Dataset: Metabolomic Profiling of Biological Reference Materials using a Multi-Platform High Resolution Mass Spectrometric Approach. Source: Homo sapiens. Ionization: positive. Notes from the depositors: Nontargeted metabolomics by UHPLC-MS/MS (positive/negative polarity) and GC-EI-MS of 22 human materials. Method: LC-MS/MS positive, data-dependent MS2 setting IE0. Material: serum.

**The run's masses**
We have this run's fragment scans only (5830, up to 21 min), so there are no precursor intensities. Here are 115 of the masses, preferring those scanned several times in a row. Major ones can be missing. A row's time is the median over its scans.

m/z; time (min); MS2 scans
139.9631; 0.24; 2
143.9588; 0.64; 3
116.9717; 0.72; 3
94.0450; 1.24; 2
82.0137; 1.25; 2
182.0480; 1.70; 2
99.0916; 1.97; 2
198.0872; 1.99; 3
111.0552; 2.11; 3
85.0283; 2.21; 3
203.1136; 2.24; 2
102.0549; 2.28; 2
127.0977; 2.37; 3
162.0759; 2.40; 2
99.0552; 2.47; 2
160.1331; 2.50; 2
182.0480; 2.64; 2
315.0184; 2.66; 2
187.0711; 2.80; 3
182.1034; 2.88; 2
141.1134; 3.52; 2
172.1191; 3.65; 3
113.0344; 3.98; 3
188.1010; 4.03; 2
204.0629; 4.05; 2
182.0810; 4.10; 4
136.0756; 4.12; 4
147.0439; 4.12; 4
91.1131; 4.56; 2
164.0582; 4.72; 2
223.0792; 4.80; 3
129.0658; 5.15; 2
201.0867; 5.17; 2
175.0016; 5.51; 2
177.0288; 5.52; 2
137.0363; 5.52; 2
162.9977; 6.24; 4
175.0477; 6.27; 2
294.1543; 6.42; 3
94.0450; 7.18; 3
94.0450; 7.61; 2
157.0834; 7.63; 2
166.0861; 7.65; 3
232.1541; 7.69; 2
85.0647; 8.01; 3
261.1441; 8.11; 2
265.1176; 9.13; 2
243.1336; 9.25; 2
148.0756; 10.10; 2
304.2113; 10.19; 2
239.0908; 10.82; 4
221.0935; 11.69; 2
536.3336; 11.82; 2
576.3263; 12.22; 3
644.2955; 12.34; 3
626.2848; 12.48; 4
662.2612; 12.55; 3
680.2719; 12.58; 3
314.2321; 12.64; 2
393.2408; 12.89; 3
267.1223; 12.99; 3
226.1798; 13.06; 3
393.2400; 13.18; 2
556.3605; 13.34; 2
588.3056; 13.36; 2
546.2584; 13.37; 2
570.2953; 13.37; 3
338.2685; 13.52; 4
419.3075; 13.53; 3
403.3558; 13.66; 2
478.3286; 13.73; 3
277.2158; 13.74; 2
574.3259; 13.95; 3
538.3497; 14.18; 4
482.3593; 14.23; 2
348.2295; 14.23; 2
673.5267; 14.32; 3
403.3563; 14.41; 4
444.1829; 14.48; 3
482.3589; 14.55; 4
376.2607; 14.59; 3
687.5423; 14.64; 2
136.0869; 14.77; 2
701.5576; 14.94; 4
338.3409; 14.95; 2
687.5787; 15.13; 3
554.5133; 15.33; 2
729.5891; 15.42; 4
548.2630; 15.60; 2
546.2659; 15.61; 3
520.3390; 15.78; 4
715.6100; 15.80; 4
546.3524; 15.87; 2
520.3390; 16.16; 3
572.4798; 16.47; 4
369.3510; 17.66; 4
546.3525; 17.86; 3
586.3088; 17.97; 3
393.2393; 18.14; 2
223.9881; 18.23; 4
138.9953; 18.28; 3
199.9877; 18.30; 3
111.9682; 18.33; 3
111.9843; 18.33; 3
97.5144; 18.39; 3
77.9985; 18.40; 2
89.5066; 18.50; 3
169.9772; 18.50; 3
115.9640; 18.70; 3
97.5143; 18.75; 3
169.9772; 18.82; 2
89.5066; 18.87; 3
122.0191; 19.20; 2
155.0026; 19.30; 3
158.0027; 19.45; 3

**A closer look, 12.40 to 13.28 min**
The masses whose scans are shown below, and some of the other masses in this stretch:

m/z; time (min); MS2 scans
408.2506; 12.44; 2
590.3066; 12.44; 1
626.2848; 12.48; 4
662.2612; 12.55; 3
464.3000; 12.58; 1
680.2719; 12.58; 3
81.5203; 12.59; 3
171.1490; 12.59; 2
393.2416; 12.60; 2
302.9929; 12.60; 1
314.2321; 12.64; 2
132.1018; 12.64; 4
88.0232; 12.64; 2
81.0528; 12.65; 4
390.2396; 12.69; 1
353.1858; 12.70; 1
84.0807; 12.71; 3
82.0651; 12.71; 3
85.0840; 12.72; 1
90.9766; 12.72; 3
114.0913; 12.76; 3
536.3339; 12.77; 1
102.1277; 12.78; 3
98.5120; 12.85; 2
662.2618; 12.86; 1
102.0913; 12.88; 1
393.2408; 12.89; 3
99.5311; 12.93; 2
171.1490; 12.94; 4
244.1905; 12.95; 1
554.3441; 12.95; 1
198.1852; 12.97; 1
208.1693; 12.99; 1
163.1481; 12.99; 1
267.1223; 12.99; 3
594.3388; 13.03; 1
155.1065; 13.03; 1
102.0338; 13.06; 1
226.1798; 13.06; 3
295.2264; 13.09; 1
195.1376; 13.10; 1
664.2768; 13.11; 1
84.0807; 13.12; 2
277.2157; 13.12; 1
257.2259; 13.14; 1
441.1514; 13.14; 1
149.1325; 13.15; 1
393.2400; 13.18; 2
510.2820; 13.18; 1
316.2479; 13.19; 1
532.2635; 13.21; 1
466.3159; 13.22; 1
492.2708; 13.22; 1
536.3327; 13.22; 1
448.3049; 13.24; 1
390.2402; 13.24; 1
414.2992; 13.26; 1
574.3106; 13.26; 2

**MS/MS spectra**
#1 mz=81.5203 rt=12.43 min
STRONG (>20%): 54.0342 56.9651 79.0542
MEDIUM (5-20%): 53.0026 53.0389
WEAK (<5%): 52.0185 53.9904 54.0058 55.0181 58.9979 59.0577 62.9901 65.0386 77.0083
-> Unknown.

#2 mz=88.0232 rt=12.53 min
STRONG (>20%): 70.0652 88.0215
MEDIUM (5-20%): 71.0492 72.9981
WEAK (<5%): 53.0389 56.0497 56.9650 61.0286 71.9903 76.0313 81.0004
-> Unknown.

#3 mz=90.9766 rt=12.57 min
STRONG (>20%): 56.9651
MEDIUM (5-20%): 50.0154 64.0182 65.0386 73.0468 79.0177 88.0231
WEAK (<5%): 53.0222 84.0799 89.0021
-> Unknown.

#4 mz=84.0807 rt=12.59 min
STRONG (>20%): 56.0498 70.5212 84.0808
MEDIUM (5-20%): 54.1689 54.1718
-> Losses from the precursor: C2H4 to 56.0498. Likely formula C5H9N ([M+H]+, ion C5H10N+). This scan alone may not settle the call. Confidence 0.89.
Ranked candidates for C5H9N [M+H]+: 2-Methylbutyronitrile, CCC(C)C#N, p=0.13 | 1-methyl-1-azaspiro[2.2]pentane, CN1CC12CC2, p=0.03 | N-ethylcyclopropen-1-amine, CCNC1=CC1, p=0.03 | none of these, p=0.81

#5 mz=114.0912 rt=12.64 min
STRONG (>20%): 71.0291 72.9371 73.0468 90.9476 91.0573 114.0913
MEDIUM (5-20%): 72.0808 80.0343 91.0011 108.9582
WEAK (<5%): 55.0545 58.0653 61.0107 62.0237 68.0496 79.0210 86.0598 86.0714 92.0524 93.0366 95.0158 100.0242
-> Losses from the precursor: C2H2O to 72.0808. Composition C6H12NO+; not identified further. This ion alone may not settle the call. Some main peaks are unassigned, so the spectrum may be mixed.

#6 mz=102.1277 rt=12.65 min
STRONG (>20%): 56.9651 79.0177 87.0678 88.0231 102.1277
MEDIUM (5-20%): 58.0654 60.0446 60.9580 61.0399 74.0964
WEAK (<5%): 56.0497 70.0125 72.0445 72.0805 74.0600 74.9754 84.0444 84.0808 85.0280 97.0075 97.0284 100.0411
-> Losses from the precursor: C2H4 to 74.0964. Assigned ions: 74.0964 C4H12N+, 58.0654 C3H8N+. Ion formula probably C6H16N+. Some main peaks are unassigned, so the spectrum may be mixed.

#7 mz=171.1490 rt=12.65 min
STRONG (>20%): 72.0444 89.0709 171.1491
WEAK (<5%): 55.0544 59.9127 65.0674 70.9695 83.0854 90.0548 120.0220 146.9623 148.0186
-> Likely formula C9H18N2O ([M+H]+, ion C9H19N2O+). Confidence 0.90.
Ranked candidates for C9H18N2O [M+H]+: 3-Cyclohexyl-1,1-dimethylurea, CN(C)C(=O)NC1CCCCC1, p=0.28 | none of these, p=0.72

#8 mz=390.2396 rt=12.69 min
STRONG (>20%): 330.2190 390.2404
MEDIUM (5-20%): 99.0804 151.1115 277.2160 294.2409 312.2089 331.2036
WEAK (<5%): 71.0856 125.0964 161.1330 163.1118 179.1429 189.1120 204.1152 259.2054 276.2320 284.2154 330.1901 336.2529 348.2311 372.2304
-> Losses from the precursor: C2H4O2 to 330.2190. Low-mass fragments fit 151.1115 C10H15O+, 99.0804 C6H11O+. Tentative formulas, best first: C19H37NO5P+, score 0.47.

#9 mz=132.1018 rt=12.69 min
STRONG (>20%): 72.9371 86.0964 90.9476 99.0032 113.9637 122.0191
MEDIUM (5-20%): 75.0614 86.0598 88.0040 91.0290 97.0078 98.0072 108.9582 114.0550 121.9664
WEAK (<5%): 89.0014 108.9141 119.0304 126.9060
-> Losses from the precursor: CH2O2 to 86.0964, C2H6O to 86.0598. Likely formula C6H13NO2 ([M+H]+, ion C6H14NO2+). Some main peaks are unassigned, so the spectrum may be mixed.

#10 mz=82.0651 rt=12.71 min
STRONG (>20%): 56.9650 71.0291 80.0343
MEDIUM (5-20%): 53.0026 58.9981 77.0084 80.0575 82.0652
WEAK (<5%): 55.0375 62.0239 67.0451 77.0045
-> Composition C5H8N+; not identified further. This ion alone may not settle the call. Some main peaks are unassigned, so the spectrum may be mixed.

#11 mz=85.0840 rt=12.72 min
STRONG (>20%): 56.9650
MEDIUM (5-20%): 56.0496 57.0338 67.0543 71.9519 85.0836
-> Composition C5H10N+; not identified further. What was isolated is the M+1 isotope of that ion.

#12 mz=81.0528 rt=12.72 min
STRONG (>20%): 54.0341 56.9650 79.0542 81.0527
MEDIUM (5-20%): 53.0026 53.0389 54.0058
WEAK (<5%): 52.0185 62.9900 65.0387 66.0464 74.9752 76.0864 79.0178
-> No annotation.

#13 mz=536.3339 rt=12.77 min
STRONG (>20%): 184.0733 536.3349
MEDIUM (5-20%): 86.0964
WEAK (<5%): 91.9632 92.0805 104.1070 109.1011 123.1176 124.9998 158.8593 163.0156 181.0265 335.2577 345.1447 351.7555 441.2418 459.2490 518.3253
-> Assigned product ions: 184.0733 C5H15NO4P+, 86.0964 C5H12N+. Likely formula C26H50NO8P ([M+H]+, ion C26H51NO8P+). Confidence 0.87.

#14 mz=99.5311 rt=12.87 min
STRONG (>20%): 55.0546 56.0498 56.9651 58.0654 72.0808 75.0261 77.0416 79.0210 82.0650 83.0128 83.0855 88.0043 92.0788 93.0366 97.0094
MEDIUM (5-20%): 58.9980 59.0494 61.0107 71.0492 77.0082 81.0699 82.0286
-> Unassigned.

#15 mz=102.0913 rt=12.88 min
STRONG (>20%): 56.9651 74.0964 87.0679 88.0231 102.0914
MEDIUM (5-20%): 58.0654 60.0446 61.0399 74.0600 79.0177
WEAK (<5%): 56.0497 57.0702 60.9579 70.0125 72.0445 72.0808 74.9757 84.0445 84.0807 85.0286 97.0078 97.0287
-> Losses from the precursor: CO to 74.0964. Peaks explained: 74.0964 C4H12N+, 74.0600 C3H8NO+, 60.0446 C2H6NO+, 58.0654 C3H8N+. Composition C5H12NO+; not identified further.

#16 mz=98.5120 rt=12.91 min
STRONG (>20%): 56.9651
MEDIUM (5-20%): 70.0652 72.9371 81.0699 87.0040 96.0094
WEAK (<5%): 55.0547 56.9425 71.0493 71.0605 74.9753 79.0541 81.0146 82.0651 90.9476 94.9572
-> No annotation.

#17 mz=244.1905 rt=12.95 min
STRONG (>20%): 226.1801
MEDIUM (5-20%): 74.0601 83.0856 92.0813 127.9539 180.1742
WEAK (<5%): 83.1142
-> Losses from the precursor: H2O to 226.1801, CH2O2 + H2O to 180.1742. Likely N-Undecanoylglycine, CCCCCCCCCCC(=O)NCC(=O)O or a close isomer (C13H25NO3, [M+H]+). Confidence 0.79.

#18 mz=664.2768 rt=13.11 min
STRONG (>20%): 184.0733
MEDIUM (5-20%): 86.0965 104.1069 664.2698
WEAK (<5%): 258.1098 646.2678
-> Low-mass fragments fit 104.1069 C5H14NO+, 86.0965 C5H12N+. Possible markers: 104.1069 (choline). Tentative formulas, best first: C27H47NNaO16+, score 0.32.

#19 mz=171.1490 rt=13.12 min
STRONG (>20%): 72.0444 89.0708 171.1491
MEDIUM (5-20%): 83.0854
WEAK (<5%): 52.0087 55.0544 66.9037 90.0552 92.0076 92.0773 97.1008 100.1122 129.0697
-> Assigned ions: 89.0708 C3H9N2O+, 83.0854 C6H11+, 72.0444 C3H6NO+. Likely formula C9H18N2O ([M+H]+, ion C9H19N2O+). Confidence 0.90.
Ranked candidates for C9H18N2O [M+H]+: 3-Cyclohexyl-1,1-dimethylurea, CN(C)C(=O)NC1CCCCC1, p=0.28 | none of these, p=0.72

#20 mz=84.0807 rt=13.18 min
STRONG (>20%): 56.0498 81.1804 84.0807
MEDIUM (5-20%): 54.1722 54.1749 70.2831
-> Losses from the precursor: C2H4 to 56.0498. Likely formula C5H9N ([M+H]+, ion C5H10N+). This scan alone may not settle the call. Confidence 0.89.
Ranked candidates for C5H9N [M+H]+: 2-Methylbutyronitrile, CCC(C)C#N, p=0.16 | 1-methyl-1-azaspiro[2.2]pentane, CN1CC12CC2, p=0.03 | none of these, p=0.81

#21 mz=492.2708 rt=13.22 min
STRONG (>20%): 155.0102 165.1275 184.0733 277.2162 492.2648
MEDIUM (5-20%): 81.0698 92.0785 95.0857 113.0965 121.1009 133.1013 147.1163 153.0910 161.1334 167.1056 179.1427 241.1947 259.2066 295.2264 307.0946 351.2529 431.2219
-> Losses from the precursor: C2H8NO4P to 351.2529. Assigned product ions: 277.2162 C18H29O2+, 184.0733 C5H15NO4P+, 155.0102 C3H8O5P+. Ion formula probably C23H43NO8P+. Confidence 0.53.

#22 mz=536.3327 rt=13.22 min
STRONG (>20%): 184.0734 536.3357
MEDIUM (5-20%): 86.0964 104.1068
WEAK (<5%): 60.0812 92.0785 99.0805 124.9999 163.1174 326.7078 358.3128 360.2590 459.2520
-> Likely formula C26H50NO8P ([M+H]+, ion C26H51NO8P+). Confidence 0.86.

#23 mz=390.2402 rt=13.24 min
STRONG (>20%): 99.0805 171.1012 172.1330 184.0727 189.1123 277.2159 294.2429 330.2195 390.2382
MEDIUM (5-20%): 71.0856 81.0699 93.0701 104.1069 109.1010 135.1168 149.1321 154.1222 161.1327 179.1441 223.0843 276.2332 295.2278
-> Losses from the precursor: C2H4O2 to 330.2195. Low-mass fragments fit 172.1330 C9H18NO2+, 171.1012 C9H15O3+, 135.1168 C10H15+, 109.1010 C8H13+, 99.0805 C6H11O+. Tentative formulas, best first: C19H37NO5P+, score 0.39.

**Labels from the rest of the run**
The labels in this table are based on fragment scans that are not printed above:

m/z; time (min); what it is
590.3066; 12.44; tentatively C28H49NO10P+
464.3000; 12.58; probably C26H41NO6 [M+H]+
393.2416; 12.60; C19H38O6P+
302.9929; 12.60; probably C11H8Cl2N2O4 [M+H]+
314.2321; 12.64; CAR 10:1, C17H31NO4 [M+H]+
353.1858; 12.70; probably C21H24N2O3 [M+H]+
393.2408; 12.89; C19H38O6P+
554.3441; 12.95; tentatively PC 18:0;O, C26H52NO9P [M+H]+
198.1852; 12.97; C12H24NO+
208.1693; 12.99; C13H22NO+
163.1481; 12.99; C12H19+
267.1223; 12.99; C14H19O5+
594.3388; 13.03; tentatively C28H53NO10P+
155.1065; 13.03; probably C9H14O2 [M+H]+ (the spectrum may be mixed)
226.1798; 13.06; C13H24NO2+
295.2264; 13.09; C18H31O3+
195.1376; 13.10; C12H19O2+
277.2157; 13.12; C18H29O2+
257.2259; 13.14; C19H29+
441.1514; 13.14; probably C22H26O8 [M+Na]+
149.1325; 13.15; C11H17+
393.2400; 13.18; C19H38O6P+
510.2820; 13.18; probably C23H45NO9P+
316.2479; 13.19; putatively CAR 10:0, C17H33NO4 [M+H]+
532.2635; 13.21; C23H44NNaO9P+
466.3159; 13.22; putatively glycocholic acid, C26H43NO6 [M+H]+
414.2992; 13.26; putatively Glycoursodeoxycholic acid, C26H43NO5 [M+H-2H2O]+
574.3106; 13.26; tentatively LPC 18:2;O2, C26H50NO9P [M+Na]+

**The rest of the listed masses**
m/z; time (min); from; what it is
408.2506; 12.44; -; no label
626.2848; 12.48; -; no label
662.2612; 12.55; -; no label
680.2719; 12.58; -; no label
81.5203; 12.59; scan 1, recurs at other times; no label (perhaps background, or a peak's tail)
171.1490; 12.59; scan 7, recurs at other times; probably C9H18N2O [M+H]+ (perhaps background, or a peak's tail)
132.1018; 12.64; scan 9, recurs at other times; probably C6H13NO2 [M+H]+ (the spectrum may be mixed) (perhaps background, or a peak's tail)
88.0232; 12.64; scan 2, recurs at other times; no label (perhaps background, or a peak's tail)
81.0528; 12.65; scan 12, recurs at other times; no label (perhaps background, or a peak's tail)
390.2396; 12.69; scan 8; no label
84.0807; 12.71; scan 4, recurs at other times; probably C5H9N [M+H]+ (perhaps background, or a peak's tail)
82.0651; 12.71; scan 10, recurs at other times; probably C5H8N+ (the spectrum may be mixed) (perhaps background, or a peak's tail)
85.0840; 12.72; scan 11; perhaps an isotope peak of C5H10N+
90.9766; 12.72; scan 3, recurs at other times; no label (perhaps background, or a peak's tail)
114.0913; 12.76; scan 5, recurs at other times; probably C6H12NO+ (the spectrum may be mixed) (perhaps background, or a peak's tail)
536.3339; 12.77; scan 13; probably C26H50NO8P [M+H]+
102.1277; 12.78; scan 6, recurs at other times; tentatively C6H16N+ (the spectrum may be mixed) (perhaps background, or a peak's tail)
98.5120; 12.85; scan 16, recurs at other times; no label (perhaps background, or a peak's tail)
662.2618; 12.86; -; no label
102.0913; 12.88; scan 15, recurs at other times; probably C5H12NO+ (perhaps background, or a peak's tail)
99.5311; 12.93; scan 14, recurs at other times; no label (perhaps background, or a peak's tail)
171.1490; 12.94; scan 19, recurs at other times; probably C9H18N2O [M+H]+ (perhaps background, or a peak's tail)
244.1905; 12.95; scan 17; likely N-Undecanoylglycine or an isomer, C13H25NO3 [M+H]+
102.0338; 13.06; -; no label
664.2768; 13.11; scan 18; no label
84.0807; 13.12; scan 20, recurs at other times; probably C5H9N [M+H]+ (perhaps background, or a peak's tail)
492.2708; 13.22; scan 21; tentatively C23H43NO8P+
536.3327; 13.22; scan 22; probably C26H50NO8P [M+H]+
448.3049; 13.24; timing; probably [M+H-H2O]+ of the molecule that gives 466.3159 (putatively glycocholic acid)
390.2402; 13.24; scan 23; no label

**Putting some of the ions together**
- At 13.22 min, 2 masses probably come from one molecule, putatively glycocholic acid (C26H43NO6): 466.3159 [M+H]+ and 448.3049 [M+H-H2O]+.